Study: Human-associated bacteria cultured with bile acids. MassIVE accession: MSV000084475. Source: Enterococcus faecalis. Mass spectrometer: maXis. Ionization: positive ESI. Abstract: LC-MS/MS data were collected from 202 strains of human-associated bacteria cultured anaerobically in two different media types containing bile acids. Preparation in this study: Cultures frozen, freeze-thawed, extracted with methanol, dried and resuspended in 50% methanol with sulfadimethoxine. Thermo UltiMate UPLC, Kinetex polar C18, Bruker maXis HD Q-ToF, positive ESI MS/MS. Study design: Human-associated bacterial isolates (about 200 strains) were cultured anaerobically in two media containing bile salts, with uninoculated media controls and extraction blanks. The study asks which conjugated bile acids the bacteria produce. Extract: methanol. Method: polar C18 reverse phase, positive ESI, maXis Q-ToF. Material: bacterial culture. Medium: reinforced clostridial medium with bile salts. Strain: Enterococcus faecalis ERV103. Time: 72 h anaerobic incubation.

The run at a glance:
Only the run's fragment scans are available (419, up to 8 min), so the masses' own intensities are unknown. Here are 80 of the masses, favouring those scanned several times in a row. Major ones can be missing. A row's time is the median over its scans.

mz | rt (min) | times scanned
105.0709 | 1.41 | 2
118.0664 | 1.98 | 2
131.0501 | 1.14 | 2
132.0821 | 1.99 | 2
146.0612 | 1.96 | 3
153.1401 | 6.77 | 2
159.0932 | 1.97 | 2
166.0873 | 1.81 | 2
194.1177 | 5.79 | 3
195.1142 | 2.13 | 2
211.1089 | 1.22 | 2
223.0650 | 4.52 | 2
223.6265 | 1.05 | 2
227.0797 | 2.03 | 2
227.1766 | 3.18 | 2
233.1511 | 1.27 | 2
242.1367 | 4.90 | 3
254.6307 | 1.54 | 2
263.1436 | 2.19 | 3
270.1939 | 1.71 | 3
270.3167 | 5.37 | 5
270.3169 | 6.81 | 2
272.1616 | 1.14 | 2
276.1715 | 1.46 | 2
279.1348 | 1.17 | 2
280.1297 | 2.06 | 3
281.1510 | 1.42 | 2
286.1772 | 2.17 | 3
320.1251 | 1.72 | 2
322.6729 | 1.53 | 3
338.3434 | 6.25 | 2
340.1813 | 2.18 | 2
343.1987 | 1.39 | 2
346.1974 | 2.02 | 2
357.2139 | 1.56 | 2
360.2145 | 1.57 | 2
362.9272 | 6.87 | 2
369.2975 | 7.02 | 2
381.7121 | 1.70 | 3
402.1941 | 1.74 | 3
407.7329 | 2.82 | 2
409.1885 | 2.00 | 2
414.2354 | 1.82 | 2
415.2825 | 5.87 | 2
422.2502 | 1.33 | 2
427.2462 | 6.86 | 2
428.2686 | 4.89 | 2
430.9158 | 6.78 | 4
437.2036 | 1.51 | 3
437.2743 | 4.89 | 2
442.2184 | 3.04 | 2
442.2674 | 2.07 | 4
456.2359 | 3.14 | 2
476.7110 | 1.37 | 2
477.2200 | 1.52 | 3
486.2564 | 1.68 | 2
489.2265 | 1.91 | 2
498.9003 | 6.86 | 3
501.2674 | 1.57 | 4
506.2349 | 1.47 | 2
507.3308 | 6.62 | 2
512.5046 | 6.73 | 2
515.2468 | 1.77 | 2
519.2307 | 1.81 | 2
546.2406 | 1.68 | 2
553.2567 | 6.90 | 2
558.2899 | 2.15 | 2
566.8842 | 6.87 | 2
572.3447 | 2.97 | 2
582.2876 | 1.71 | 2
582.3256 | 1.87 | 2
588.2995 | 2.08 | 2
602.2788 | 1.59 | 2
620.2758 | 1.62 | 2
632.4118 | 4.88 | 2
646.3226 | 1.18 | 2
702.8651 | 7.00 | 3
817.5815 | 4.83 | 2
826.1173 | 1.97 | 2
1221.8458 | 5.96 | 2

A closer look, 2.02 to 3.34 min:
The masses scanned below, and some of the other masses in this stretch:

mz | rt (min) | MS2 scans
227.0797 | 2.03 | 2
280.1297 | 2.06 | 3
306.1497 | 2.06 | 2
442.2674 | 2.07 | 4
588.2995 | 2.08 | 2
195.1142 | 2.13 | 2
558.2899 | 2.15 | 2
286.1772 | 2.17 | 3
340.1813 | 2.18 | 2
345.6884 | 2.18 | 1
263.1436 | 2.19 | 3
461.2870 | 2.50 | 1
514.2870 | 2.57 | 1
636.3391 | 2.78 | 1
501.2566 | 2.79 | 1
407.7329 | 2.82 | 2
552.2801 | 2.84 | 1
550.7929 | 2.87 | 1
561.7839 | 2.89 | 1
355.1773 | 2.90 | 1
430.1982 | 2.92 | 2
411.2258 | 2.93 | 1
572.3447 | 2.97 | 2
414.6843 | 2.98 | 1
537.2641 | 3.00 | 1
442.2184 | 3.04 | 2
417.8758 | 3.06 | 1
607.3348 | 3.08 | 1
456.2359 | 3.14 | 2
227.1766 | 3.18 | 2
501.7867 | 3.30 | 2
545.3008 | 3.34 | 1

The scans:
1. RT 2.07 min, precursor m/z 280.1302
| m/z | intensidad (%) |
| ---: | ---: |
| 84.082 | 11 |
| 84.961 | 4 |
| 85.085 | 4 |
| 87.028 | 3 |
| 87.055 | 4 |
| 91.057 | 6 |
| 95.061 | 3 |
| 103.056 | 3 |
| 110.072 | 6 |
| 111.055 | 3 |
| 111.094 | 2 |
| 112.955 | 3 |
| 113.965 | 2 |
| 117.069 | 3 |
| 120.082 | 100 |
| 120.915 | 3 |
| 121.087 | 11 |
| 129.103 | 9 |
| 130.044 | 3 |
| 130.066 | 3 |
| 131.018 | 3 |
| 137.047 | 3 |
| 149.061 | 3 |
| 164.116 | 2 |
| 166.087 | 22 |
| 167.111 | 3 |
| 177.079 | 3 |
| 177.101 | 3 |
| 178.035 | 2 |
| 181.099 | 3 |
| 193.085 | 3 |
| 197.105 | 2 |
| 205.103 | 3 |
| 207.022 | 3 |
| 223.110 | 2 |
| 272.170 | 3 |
The ion is C13H18N3O4+. This scan alone may not settle the call.

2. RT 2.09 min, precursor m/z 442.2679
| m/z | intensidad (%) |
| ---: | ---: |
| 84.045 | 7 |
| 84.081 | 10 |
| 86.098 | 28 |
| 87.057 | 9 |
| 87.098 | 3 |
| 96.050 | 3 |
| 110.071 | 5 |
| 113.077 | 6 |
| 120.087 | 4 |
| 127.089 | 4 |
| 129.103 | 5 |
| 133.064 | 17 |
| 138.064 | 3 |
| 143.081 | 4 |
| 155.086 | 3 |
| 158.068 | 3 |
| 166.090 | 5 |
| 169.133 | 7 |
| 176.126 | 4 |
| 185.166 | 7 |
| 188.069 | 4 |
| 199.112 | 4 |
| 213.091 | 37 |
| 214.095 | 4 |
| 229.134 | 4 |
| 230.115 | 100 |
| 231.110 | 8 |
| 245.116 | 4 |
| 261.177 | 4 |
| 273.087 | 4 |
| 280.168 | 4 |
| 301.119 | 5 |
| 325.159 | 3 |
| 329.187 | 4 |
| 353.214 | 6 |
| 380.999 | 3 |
C20H36N5O6+; most likely C20H35N5O6 as [M+H]+. No structure assigned. This scan alone may not settle the call. Confidence 0.92.
Annotated peaks:
  84.045 = C4H6NO+
  84.081 = C5H10N+
  110.071 = C5H8N3+
  129.103 = C6H13N2O+
  133.064 = C7H7N3+•
  169.133 = C9H17N2O+
  185.166 = C10H21N2O+
  213.091 = C14H13O2+
Candidates for C20H35N5O6 [M+H]+, with the chance of each:
  0.08 CC(C)CC(N)C(=O)NC(C(=O)N1CCCC1C(=O)NC(CC(N)=O)C(=O)O)C(C)C (in silico)
  0.05 CCC(C)C(N)C(=O)NC(C(=O)N1CCCC1C(=O)NC(CC(N)=O)C(=O)O)C(C)C (in silico)
  0.87 something else

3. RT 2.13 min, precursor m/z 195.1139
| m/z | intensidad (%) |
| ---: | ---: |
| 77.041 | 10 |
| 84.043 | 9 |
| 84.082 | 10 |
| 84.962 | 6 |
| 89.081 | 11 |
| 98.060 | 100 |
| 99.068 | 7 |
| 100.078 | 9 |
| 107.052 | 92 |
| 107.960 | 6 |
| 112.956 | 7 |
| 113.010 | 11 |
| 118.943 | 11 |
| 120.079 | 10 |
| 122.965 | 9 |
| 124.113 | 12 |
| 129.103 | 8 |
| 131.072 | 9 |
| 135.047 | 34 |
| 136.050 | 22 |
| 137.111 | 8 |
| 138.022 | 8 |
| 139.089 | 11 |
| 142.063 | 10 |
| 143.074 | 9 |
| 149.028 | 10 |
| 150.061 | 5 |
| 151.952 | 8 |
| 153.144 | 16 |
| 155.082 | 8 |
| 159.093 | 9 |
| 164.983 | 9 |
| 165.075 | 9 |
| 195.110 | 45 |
Best ion formula, uncertain: C10H15N2O2+. This scan alone may not settle the call. Much of the strong signal is not assigned to this ion.

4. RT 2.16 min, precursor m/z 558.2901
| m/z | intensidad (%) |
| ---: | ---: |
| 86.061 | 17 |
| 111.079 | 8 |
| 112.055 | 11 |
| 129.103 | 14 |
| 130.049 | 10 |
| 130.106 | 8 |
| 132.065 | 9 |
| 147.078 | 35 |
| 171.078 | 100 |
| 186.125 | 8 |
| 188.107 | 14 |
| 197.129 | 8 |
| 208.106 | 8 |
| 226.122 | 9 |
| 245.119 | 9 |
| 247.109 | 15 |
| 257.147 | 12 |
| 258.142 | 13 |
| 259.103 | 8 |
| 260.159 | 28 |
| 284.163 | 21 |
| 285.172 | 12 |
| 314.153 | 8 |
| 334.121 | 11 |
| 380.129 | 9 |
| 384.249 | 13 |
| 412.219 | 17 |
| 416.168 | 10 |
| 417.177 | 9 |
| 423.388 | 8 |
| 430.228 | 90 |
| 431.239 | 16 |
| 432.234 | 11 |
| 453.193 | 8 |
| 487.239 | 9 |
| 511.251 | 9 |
C23H40N7O9+; most likely C23H39N7O9 as [M+H]+. No structure assigned. This scan alone may not settle the call. Confidence 0.81.
Annotated peaks:
  86.061 = C4H8NO+
  129.103 = C6H13N2O+
  130.049 = C5H8NO3+
  132.065 = C5H10NO3+
  147.078 = C8H9N3+•
  171.078 = C10H9N3+•
  188.107 = C12H14NO+
  197.129 = C10H17N2O2+
  226.122 = C15H16NO+
  247.109 = C13H15N2O3+
  257.147 = C10H19N5O3+•
  258.142 = C6H20N5O6+
  412.219 = C18H30N5O6+
  416.168 = C17H26N3O9+
  417.177 = C20H25N4O6+
  487.239 = C21H35N4O9+
  511.251 = C22H35N6O8+

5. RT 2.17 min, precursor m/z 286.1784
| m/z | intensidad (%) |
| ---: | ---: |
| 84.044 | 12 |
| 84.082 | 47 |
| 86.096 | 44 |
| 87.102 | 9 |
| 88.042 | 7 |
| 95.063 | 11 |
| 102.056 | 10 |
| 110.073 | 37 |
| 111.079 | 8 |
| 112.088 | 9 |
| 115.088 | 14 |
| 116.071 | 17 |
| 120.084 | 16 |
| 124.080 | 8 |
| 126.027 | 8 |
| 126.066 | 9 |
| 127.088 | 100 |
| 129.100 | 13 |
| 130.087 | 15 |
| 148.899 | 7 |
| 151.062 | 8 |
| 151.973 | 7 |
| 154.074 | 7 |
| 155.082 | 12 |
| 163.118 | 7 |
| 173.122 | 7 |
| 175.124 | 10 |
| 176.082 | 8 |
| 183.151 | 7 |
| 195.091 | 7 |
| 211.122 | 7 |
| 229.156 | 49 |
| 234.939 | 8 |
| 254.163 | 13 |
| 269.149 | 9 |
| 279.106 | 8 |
Fragments with one fitting formula: 116.071 C5H10NO2+, 86.096 C5H12N+, 84.082 C5H10N+, 84.044 C4H6NO+. No formula scored well. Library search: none.

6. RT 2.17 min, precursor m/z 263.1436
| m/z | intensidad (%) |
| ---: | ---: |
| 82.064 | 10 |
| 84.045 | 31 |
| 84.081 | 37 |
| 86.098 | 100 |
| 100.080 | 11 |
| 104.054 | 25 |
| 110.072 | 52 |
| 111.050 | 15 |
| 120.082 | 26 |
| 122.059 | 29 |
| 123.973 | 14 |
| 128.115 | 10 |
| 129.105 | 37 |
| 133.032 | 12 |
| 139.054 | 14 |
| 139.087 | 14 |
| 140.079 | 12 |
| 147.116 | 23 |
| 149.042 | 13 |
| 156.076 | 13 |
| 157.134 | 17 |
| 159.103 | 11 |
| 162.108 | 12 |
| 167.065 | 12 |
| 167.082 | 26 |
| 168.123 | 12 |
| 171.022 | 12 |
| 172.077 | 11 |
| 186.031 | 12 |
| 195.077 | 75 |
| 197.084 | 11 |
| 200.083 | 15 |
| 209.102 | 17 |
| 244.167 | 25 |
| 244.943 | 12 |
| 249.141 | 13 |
The ion is C11H23N2O3S+. This scan alone may not settle the call.

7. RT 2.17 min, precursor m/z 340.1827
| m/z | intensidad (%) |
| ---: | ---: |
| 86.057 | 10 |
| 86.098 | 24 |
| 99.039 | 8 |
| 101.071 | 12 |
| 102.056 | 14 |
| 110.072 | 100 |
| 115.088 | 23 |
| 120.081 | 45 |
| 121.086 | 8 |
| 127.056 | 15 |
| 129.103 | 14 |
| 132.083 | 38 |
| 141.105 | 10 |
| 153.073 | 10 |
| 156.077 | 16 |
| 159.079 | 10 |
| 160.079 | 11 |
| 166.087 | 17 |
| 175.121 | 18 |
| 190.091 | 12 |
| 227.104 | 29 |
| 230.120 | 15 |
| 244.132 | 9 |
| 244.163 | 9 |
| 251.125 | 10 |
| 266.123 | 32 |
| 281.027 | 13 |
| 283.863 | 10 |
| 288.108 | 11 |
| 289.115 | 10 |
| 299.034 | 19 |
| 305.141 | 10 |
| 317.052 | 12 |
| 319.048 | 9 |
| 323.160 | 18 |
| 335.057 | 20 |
Fragments with one fitting formula: 129.103 C6H13N2O+, 120.081 C8H10N+, 102.056 C4H8NO2+, 101.071 C4H9N2O+. No formula scored well. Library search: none.

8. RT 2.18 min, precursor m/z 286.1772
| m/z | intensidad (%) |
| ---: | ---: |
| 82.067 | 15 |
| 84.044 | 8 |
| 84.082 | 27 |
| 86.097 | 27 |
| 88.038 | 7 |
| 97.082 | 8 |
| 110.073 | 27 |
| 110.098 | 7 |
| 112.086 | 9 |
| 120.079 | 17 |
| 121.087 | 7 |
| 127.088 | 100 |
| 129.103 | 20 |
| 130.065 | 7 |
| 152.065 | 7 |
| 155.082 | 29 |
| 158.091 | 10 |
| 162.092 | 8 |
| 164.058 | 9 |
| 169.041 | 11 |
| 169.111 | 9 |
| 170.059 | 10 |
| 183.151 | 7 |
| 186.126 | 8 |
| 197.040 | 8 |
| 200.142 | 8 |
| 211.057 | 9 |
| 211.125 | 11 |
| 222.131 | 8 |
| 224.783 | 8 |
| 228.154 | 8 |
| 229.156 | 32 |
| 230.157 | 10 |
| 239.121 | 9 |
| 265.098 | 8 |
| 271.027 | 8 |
Best ion formula, uncertain: C13H24N3O4+. This scan alone may not settle the call.

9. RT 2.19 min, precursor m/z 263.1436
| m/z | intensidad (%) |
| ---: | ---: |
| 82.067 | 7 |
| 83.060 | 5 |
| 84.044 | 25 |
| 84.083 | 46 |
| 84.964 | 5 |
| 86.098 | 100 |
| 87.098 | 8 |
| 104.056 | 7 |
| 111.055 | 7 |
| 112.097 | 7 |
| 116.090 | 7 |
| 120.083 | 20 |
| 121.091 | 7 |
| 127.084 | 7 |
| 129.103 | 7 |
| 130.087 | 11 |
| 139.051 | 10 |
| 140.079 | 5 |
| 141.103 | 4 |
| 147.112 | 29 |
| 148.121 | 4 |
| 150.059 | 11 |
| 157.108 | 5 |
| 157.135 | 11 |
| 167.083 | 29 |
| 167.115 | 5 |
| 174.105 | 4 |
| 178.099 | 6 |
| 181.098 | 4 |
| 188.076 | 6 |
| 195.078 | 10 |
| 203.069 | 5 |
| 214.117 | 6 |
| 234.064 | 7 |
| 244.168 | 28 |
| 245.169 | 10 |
The ion is C11H23N2O3S+. This scan alone may not settle the call.

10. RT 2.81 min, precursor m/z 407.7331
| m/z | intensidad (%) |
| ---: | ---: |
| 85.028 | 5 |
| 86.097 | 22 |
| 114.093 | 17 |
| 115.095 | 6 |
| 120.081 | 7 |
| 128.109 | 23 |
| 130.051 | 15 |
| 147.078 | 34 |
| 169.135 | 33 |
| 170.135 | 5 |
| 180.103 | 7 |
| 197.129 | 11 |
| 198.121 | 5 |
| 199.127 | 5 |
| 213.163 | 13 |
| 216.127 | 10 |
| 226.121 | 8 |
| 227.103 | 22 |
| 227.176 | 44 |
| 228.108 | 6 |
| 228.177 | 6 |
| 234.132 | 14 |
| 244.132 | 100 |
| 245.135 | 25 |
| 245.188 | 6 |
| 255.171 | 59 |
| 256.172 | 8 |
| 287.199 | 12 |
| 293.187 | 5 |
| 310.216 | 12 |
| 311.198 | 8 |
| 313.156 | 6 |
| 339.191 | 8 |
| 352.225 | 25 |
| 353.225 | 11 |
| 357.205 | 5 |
Fragments with one fitting formula: 130.051 C5H8NO3+, 120.081 C8H10N+, 86.097 C5H12N+, 85.028 C4H5O2+. No formula scored well. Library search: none.

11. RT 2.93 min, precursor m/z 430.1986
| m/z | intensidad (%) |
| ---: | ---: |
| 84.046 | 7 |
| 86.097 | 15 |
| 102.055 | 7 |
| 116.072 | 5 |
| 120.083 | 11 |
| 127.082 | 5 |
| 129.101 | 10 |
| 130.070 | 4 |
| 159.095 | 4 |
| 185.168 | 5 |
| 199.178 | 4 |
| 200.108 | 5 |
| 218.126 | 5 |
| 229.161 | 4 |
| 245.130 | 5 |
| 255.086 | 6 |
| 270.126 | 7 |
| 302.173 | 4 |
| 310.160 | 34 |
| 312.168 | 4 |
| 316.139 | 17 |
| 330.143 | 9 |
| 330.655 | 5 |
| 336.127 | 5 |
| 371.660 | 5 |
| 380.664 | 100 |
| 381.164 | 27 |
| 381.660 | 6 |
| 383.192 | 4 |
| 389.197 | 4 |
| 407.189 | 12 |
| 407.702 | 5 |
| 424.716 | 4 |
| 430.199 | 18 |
Fragments with one fitting formula: 102.055 C4H8NO2+, 86.097 C5H12N+. No formula scored well. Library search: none.

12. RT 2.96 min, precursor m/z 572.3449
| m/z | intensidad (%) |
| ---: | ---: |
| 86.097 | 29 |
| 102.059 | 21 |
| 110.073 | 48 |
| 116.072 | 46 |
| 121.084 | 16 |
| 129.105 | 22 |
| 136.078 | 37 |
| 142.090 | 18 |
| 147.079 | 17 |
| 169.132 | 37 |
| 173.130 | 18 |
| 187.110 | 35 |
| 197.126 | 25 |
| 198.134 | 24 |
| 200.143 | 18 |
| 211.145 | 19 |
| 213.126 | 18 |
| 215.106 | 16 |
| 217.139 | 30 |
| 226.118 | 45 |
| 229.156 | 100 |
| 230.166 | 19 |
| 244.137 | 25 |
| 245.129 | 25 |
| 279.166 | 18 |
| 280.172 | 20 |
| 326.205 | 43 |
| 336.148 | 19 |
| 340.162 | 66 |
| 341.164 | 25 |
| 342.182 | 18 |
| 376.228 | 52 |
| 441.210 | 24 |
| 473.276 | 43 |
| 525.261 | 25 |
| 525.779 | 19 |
Best ion formula, uncertain: C30H46N5O6+. This scan alone may not settle the call. Confidence 0.77.
Annotated peaks:
  86.097 = C5H12N+
  147.079 = C8H9N3+•
  187.110 = C11H13N3+•
  197.126 = C8H15N5O+•
  200.143 = C14H18N+
  211.145 = C11H19N2O2+
  213.126 = C13H15N3+•
  215.106 = C14H15O2+
  226.118 = C10H16N3O3+
  229.156 = C14H19N3+•
  245.129 = C14H17N2O2+
  279.166 = C10H23N4O5+
  326.205 = C11H28N5O6+
  336.148 = C20H20N2O3+•
  340.162 = C14H22N5O5+
  376.228 = C25H30NO2+
  473.276 = C25H37N4O5+

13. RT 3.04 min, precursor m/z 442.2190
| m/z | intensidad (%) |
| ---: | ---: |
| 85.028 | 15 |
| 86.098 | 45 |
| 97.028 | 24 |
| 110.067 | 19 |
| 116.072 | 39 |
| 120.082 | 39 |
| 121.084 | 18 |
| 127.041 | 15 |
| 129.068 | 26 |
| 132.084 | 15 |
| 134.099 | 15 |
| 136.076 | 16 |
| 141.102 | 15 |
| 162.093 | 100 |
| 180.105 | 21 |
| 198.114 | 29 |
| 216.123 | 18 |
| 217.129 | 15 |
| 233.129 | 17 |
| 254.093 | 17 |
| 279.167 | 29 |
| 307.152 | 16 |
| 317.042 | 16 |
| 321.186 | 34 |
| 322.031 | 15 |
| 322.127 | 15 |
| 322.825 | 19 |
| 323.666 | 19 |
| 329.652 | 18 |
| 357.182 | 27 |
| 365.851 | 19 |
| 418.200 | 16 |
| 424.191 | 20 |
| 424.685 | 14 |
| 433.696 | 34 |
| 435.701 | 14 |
Fragments with one fitting formula: 136.076 C8H10NO+, 85.028 C4H5O2+. No formula scored well. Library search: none.

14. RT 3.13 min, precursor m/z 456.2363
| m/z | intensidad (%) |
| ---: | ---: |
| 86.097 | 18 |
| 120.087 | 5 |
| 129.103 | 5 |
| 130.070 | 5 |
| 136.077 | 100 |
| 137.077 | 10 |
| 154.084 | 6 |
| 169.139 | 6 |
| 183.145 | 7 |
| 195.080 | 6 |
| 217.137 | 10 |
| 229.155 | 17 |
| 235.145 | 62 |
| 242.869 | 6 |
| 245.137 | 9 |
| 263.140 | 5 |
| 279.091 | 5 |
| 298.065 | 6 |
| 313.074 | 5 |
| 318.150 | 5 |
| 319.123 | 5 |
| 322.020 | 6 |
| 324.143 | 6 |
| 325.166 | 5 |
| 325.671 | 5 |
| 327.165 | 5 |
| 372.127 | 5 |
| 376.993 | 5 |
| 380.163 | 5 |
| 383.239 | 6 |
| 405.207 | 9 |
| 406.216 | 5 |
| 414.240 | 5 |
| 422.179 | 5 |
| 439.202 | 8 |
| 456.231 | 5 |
Fragments with one fitting formula: 136.077 C8H10NO+, 129.103 C6H13N2O+, 86.097 C5H12N+. No formula scored well. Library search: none.

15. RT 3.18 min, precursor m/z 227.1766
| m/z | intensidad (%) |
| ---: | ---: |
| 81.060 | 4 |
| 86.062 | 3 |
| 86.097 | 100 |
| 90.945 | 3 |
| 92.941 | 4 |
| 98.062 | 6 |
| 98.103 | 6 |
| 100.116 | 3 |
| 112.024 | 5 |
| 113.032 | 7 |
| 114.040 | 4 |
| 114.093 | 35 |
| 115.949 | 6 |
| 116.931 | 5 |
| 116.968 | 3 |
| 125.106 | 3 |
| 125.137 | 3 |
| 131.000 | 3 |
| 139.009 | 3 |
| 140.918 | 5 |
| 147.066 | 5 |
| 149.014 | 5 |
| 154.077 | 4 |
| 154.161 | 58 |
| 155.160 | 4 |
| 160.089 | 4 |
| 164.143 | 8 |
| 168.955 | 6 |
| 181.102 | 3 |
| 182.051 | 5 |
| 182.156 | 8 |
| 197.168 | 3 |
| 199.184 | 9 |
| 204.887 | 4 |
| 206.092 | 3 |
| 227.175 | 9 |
C12H23N2O2+; most likely C12H22N2O2 as [M+H]+. No structure assigned. Confidence 0.88. Class: Carboxylic acids and derivatives. This scan alone may not settle the call.
Annotated peaks:
  86.097 = C5H12N+
  164.143 = C11H18N+
  227.175 = C12H23N2O2+ (precursor)
Candidates for C12H22N2O2 [M+H]+, with the chance of each:
  0.41 Cyclo(L-leucyl-leucyl), CC(C)CC1NC(=O)C(CC(C)C)NC1=O
  0.03 Cyclo-(Leu-Ile), CCC(C)C1N=C(O)C(CC(C)C)N=C1O
  0.56 something else

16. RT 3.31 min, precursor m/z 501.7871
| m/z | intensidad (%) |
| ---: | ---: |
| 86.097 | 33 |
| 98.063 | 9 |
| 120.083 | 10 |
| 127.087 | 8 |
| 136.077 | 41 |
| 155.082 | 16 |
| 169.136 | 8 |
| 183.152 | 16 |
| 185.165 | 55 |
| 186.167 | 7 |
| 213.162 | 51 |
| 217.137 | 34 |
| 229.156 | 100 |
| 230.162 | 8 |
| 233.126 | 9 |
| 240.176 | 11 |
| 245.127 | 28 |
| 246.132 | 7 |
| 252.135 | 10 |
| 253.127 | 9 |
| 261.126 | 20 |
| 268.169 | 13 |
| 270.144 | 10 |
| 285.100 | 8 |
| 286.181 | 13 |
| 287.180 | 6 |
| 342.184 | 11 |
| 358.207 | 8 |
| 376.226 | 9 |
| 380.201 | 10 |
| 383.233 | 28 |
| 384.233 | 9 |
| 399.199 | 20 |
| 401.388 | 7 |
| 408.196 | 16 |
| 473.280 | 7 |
Fragments with one fitting formula: 155.082 C7H11N2O2+, 127.087 C6H11N2O+, 86.097 C5H12N+. No formula scored well. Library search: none.

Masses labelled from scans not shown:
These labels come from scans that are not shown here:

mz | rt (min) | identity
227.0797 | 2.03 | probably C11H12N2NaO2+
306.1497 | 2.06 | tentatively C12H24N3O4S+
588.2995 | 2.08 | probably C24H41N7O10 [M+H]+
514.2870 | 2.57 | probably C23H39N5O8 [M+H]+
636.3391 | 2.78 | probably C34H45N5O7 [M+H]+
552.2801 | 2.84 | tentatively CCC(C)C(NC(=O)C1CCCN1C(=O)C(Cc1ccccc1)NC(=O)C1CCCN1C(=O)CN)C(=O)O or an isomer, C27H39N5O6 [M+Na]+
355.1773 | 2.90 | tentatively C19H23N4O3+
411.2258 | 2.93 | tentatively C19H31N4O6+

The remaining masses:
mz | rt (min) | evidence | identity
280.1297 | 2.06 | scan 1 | probably C13H18N3O4+
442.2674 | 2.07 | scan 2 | probably C20H35N5O6 [M+H]+
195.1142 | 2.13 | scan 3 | tentatively C10H15N2O2+ (the spectrum may be mixed)
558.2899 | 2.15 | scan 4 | probably C23H39N7O9 [M+H]+
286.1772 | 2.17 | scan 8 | tentatively C13H24N3O4+
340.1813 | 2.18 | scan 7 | unassigned
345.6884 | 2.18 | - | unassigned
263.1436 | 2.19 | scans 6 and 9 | probably C11H23N2O3S+
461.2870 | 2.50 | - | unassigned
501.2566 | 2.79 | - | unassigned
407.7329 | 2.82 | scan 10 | unassigned
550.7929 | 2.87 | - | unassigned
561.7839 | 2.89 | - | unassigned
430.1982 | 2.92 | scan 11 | unassigned
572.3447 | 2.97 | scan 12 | tentatively C30H46N5O6+
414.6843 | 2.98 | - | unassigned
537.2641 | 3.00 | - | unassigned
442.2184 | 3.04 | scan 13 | unassigned
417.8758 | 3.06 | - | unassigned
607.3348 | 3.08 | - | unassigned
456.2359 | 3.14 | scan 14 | unassigned
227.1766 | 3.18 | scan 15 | probably C12H22N2O2 [M+H]+
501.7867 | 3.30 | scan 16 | unassigned
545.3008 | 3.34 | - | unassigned